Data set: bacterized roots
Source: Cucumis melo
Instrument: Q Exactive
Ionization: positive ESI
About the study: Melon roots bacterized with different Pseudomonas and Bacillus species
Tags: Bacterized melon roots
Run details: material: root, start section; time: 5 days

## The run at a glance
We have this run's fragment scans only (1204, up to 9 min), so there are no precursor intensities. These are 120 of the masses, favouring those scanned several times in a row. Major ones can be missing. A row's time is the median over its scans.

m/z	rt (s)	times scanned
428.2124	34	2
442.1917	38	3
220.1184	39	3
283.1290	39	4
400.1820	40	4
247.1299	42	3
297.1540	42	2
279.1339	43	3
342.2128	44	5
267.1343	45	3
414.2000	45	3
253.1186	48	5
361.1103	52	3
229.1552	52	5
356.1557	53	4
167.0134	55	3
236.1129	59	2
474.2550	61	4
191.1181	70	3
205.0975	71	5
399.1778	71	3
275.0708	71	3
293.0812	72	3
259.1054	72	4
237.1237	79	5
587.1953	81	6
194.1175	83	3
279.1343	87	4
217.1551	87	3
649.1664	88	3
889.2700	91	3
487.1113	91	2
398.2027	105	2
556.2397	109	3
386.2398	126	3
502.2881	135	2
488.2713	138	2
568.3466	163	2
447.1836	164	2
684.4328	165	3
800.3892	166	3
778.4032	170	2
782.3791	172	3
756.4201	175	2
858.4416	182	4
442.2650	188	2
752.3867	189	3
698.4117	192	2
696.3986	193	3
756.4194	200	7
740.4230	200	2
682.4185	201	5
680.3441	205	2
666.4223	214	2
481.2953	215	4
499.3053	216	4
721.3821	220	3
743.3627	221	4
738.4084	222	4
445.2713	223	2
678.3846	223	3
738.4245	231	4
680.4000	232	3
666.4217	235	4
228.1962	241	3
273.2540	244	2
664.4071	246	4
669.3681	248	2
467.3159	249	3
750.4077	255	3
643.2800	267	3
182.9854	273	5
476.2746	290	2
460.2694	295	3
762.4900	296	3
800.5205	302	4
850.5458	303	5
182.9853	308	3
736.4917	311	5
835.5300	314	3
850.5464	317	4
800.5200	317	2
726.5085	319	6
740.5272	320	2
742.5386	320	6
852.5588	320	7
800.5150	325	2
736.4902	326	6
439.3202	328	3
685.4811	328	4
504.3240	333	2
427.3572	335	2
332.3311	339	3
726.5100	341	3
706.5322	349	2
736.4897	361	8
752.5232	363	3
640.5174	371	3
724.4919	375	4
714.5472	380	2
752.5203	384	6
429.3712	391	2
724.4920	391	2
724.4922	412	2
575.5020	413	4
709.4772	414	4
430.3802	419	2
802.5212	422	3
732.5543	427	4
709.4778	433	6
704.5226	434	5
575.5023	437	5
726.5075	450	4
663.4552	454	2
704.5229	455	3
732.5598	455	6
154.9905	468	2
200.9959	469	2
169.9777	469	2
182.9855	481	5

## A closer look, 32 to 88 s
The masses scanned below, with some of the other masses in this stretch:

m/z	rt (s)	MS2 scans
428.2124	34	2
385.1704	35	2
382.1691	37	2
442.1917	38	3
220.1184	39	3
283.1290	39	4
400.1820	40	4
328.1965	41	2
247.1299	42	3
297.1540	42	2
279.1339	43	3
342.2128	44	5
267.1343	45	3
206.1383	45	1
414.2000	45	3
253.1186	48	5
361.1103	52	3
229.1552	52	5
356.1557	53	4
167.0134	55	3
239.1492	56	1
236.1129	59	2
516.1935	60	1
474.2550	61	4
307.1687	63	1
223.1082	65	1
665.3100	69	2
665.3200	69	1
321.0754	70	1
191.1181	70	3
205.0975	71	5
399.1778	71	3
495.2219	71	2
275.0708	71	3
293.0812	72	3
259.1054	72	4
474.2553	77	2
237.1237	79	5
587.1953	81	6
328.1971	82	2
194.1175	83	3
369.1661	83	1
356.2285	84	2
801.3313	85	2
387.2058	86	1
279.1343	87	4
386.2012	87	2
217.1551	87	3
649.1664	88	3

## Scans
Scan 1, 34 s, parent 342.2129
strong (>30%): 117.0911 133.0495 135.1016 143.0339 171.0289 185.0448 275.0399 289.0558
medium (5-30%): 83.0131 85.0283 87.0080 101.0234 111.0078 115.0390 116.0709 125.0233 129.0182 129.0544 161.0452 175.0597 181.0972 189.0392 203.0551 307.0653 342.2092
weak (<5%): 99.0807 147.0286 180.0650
Ion formula probably C14H32NO8+. The call may need more than this one scan. Estimated probability 0.56.
Peak assignments: m/z 342.2092 C14H32NO8+ (precursor); m/z 185.0448 C8H9O5+; m/z 180.0650 C9H10NO3+; m/z 175.0597 C7H11O5+; m/z 171.0289 C7H7O5+; m/z 161.0452 C6H9O5+; m/z 147.0286 C5H7O5+; m/z 143.0339 C6H7O4+; m/z 135.1016 C6H15O3+; m/z 133.0495 C5H9O4+; m/z 129.0544 C6H9O3+; m/z 129.0182 C5H5O4+; m/z 125.0233 C6H5O3+; m/z 117.0911 C6H13O2+; m/z 115.0390 C5H7O3+; m/z 111.0078 C5H3O3+; m/z 101.0234 C4H5O3+; m/z 99.0807 C6H11O+; m/z 87.0080 C3H3O3+; m/z 85.0283 C4H5O2+; m/z 83.0131 C4H3O2+

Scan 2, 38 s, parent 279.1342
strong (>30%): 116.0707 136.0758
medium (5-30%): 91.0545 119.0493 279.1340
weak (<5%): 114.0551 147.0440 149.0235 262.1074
Neutral formula C14H18N2O4 ([M+H]+); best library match tyrosyl-proline, SMILES NC(Cc1ccc(O)cc1)C(=O)N1CCCC1C(=O)O.
Peak assignments: m/z 279.1340 C14H19N2O4+ (precursor); m/z 262.1074 C14H16NO4+; m/z 147.0440 C9H7O2+; m/z 136.0758 C8H10NO+ tyrosine immonium; m/z 119.0493 C8H7O+; m/z 116.0707 C5H10NO2+ (piece *N1CCCC1C(=O)O); m/z 114.0551 C5H8NO2+ (piece *N1CCCC1C(=O)O); m/z 91.0545 C7H7+ benzyl/tropylium

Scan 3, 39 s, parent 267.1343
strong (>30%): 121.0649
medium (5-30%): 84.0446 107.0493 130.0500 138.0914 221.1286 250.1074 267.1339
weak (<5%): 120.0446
Likely gamma-glutamyltyramine, NC(CCC(=O)NCCc1ccc(O)cc1)C(=O)O (C13H18N2O4, [M+H]+). Estimated probability 0.72.
Peak assignments: m/z 267.1339 C13H19N2O4+ (precursor); m/z 250.1074 C13H16NO4+; m/z 221.1286 C12H17N2O2+; m/z 138.0914 C8H12NO+ (piece *NCCc1ccc(O)cc1); m/z 130.0500 C5H8NO3+ (piece *C(=O)CCC(N)C(=O)O); m/z 121.0649 C8H9O+ (piece *CCc1ccc(O)cc1); m/z 120.0446 C7H6NO+; m/z 107.0493 C7H7O+ hydroxybenzyl; m/z 84.0446 C4H6NO+
Ranked candidates for C13H18N2O4 [M+H]+: gamma-glutamyltyramine, NC(CCC(=O)NCCc1ccc(O)cc1)C(=O)O: 72%; NC(=O)CCC(NCCc1ccc(O)cc1)C(=O)O: 3%; none of these: 25%

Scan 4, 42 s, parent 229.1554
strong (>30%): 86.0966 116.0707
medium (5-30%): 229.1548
[M+H]+ of C11H20N2O3; a weak lead is H-Ile-Pro-OH, CCC(C)C(N)C(=O)N1CCCC1C(=O)O or something close to it. Estimated probability 0.53. Likely class: Carboxylic acids and derivatives.
Peak assignments: m/z 229.1548 C11H21N2O3+ (precursor); m/z 116.0707 C5H10NO2+; m/z 86.0966 C5H12N+
Ranked candidates for C11H20N2O3 [M+H]+: H-Ile-Pro-OH, CCC(C)C(N)C(=O)N1CCCC1C(=O)O: 38%; Leucylproline, CC(C)CC(N)C(=O)N1CCCC1C(=O)O: 8%; none of these: 54%

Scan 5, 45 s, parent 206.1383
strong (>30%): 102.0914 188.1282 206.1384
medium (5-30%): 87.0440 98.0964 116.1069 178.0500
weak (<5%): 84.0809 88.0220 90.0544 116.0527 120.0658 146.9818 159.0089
Likely formula C9H19NO4 ([M+H]+, ion C9H20NO4+). Estimated probability 0.77.
Peak assignments: m/z 206.1384 C9H20NO4+ (precursor); m/z 188.1282 C9H18NO3+; m/z 120.0658 C4H10NO3+; m/z 116.1069 C6H14NO+; m/z 102.0914 C5H12NO+; m/z 98.0964 C6H12N+; m/z 87.0440 C4H7O2+; m/z 84.0809 C5H10N+

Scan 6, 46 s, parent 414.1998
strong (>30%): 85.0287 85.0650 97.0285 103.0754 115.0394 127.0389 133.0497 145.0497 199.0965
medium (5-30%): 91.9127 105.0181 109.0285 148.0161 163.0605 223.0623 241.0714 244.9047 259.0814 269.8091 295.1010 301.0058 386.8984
Likely formula C16H28O11 ([M+NH4]+, ion C16H32NO11+). Estimated probability 0.99.
Peak assignments: m/z 199.0965 C10H15O4+; m/z 163.0605 C6H11O5+; m/z 145.0497 C6H9O4+; m/z 133.0497 C5H9O4+; m/z 127.0389 C6H7O3+; m/z 115.0394 C5H7O3+; m/z 109.0285 C6H5O2+; m/z 105.0181 C3H5O4+; m/z 103.0754 C5H11O2+; m/z 97.0285 C5H5O2+; m/z 85.0650 C5H9O+; m/z 85.0287 C4H5O2+
Ranked candidates for C16H28O11 [M+NH4]+: CC(=O)CC(C)OC1OC(COC2OCC(O)C(O)C2O)C(O)C(O)C1O (in silico): 13%; CCC(C)C(=O)OC1OC(COC2OCC(O)C(O)C2O)C(O)C(O)C1O: 5%; none of these: 82%

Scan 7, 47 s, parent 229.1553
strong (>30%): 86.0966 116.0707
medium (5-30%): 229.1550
Likely formula C11H20N2O3 ([M+H]+, ion C11H21N2O3+). Estimated probability 0.99. Likely class: Carboxylic acids and derivatives.
Peak assignments: m/z 229.1550 C11H21N2O3+ (precursor); m/z 116.0707 C5H10NO2+; m/z 86.0966 C5H12N+
Ranked candidates for C11H20N2O3 [M+H]+: H-Ile-Pro-OH, CCC(C)C(N)C(=O)N1CCCC1C(=O)O: 29%; Leucylproline, CC(C)CC(N)C(=O)N1CCCC1C(=O)O: 17%; none of these: 54%

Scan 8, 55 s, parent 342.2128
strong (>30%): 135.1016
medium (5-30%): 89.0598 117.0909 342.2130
Tentative formulas, best first: C14H32NO8+, score 0.54. Top candidate: [M+NH4]+ of C14H28O8. If C14H32NO8+: fragment formulas: 135.1016 C6H15O3+, 117.0909 C6H13O2+, 89.0598 C4H9O2+.

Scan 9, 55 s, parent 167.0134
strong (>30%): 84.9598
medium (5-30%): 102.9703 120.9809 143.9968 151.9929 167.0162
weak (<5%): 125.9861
Likely inorganic or metal-containing ion. Estimated probability 0.80.

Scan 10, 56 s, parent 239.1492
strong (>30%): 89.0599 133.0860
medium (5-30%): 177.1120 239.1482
Likely pentaethylene glycol, OCCOCCOCCOCCOCCO (C10H22O6, [M+H]+). Estimated probability 0.90.
Peak assignments: m/z 239.1482 C10H23O6+ (precursor); m/z 177.1120 C8H17O4+ (piece *CCOCCOCCOCCO); m/z 133.0860 C6H13O3+ (piece *CCOCCOCCO); m/z 89.0599 C4H9O2+ (piece *CCOCCO)
Ranked candidates for C10H22O6 [M+H]+: pentaethylene glycol, OCCOCCOCCOCCOCCO: 90%; none of these: 10%

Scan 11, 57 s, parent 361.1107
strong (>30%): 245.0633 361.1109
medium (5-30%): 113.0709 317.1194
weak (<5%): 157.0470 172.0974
Likely formula C13H22O10 ([M+Na]+, ion C13H22NaO10+). Another ion of the same compound would help confirm this. Estimated probability 0.92.
Peak assignments: m/z 361.1109 C13H22NaO10+ (precursor); m/z 317.1194 C12H22NaO8+; m/z 245.0633 C8H14NaO7+; m/z 157.0470 C5H10NaO4+

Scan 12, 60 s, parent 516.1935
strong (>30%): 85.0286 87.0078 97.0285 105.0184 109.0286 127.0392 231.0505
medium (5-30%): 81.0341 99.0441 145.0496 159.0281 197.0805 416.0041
Likely formula C19H30O15 ([M+NH4]+, ion C19H34NO15+). Estimated probability 0.96.
Peak assignments: m/z 231.0505 C9H11O7+; m/z 197.0805 C10H13O4+; m/z 159.0281 C6H7O5+; m/z 145.0496 C6H9O4+; m/z 127.0392 C6H7O3+; m/z 109.0286 C6H5O2+; m/z 105.0184 C3H5O4+; m/z 99.0441 C5H7O2+; m/z 97.0285 C5H5O2+; m/z 87.0078 C3H3O3+; m/z 85.0286 C4H5O2+; m/z 81.0341 C5H5O+

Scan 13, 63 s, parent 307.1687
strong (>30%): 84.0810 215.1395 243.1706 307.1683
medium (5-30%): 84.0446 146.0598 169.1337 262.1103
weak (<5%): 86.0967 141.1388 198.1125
Tentative formulas, best first: C13H27N2O4S+, score 0.81. Top candidate: [M+H]+ of C13H26N2O4S. If C13H27N2O4S+: peaks explained: 262.1103 C11H20NO4S+, 243.1706 C12H23N2O3+, 215.1395 C10H19N2O3+, 169.1337 C9H17N2O+, 146.0598 C9H8NO+, 84.0810 C5H10N+, 84.0446 C4H6NO+.

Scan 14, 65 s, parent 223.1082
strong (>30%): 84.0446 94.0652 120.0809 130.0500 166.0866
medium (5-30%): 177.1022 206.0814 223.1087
Tentatively H-glu(anilide)-oh, NC(CCC(=O)Nc1ccccc1)C(=O)O (C11H14N2O3, [M+H]+). Estimated probability 0.68.
Peak assignments: m/z 223.1087 C11H15N2O3+ (precursor); m/z 206.0814 C11H12NO3+; m/z 177.1022 C10H13N2O+; m/z 166.0866 C9H12NO2+; m/z 130.0500 C5H8NO3+; m/z 120.0809 C8H10N+; m/z 94.0652 C6H8N+; m/z 84.0446 C4H6NO+
Ranked candidates for C11H14N2O3 [M+H]+: H-glu(anilide)-oh, NC(CCC(=O)Nc1ccccc1)C(=O)O: 68%; none of these: 32%

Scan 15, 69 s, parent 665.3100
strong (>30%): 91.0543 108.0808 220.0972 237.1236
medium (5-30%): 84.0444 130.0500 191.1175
Fragments with one fitting formula: 130.0500 C5H8NO3+, 108.0808 C7H10N+, 91.0543 C7H7+, 84.0444 C4H6NO+. Tentative formulas, best first: C33H49N2O10S+, score 0.11.

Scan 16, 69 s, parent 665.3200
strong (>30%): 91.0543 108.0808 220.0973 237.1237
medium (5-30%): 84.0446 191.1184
Fragments with one fitting formula: 108.0808 C7H10N+, 91.0543 C7H7+, 84.0446 C4H6NO+.

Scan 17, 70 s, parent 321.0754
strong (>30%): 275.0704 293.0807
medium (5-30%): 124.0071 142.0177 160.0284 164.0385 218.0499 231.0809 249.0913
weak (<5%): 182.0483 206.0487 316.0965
Ion formula probably C19H13O5+. Estimated probability 0.64.
Peak assignments: m/z 293.0807 C18H13O4+; m/z 275.0704 C18H11O3+; m/z 249.0913 C17H13O2+; m/z 231.0809 C17H11O+

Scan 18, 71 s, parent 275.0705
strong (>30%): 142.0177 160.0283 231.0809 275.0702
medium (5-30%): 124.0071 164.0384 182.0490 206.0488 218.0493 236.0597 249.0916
Likely calcium adduct ion: CaC12H15N2O3+. Estimated probability 0.83.

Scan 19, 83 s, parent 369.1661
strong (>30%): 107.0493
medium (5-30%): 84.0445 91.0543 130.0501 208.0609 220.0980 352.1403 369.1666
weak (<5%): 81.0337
Likely formula C17H24N2O7 ([M+H]+, ion C17H25N2O7+). Estimated probability 0.85.
Peak assignments: m/z 369.1666 C17H25N2O7+ (precursor); m/z 352.1403 C17H22NO7+; m/z 208.0609 C10H10NO4+; m/z 130.0501 C5H8NO3+; m/z 107.0493 C7H7O+; m/z 91.0543 C7H7+; m/z 84.0445 C4H6NO+; m/z 81.0337 C5H5O+

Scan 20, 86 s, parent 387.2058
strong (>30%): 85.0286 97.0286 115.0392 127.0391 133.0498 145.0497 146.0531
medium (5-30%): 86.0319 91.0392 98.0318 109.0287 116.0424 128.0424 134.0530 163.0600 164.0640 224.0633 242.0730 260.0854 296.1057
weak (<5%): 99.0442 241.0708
Likely formula C15H28O10 ([M+NH4]+, ion C15H32NO10+). The selected precursor is its M+1 isotope peak. Estimated probability 0.80.

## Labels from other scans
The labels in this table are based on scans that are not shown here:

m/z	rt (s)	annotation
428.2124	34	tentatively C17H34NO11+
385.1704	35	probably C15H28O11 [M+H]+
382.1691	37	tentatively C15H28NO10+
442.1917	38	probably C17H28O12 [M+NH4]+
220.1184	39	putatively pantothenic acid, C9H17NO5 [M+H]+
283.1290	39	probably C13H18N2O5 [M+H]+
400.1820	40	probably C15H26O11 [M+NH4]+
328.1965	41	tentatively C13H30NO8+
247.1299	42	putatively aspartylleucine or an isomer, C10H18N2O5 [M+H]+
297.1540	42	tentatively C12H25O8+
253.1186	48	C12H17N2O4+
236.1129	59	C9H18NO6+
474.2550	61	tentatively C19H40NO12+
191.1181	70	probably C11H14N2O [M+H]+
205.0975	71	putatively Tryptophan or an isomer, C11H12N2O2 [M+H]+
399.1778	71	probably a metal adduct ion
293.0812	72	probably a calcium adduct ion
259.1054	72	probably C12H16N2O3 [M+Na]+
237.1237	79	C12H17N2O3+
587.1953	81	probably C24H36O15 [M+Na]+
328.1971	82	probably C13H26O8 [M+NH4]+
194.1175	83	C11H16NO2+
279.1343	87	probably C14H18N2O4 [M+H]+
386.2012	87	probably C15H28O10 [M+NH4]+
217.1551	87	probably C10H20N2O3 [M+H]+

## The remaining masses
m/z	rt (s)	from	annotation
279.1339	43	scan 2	putatively tyrosyl-proline, C14H18N2O4 [M+H]+
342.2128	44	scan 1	tentatively C14H32NO8+
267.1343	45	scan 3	likely gamma-glutamyltyramine, C13H18N2O4 [M+H]+
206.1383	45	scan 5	probably C9H19NO4 [M+H]+
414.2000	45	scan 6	probably C16H28O11 [M+NH4]+
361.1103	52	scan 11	probably C13H22O10 [M+Na]+
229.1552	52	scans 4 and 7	tentatively H-Ile-Pro-OH or an isomer, C11H20N2O3 [M+H]+
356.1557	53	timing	probably [M+NH4]+ of the molecule that gives 361.1103 (C13H22O10)
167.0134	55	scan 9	probably an inorganic or metal-containing ion
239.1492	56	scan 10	likely pentaethylene glycol, C10H22O6 [M+H]+, usually a lab contaminant
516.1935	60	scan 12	probably C19H30O15 [M+NH4]+
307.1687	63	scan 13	unknown
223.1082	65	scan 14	tentatively H-glu(anilide)-oh, C11H14N2O3 [M+H]+
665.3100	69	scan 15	unknown
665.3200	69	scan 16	unknown
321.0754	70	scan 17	tentatively C19H13O5+
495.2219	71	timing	probably [2M+Na]+ of the molecule that gives 259.1054 (C12H16N2O3)
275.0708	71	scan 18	probably a calcium adduct ion
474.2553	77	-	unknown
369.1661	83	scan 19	probably C17H24N2O7 [M+H]+
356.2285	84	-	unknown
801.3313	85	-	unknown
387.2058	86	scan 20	perhaps an isotope peak of C15H32NO10+
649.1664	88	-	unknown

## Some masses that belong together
- At 52 s, 2 masses probably come from one molecule, C13H22O10: 361.1103 [M+Na]+ and 356.1557 [M+NH4]+.
- At 72 s, 2 masses probably come from one molecule, C12H16N2O3: 259.1054 [M+Na]+ and 495.2219 [2M+Na]+.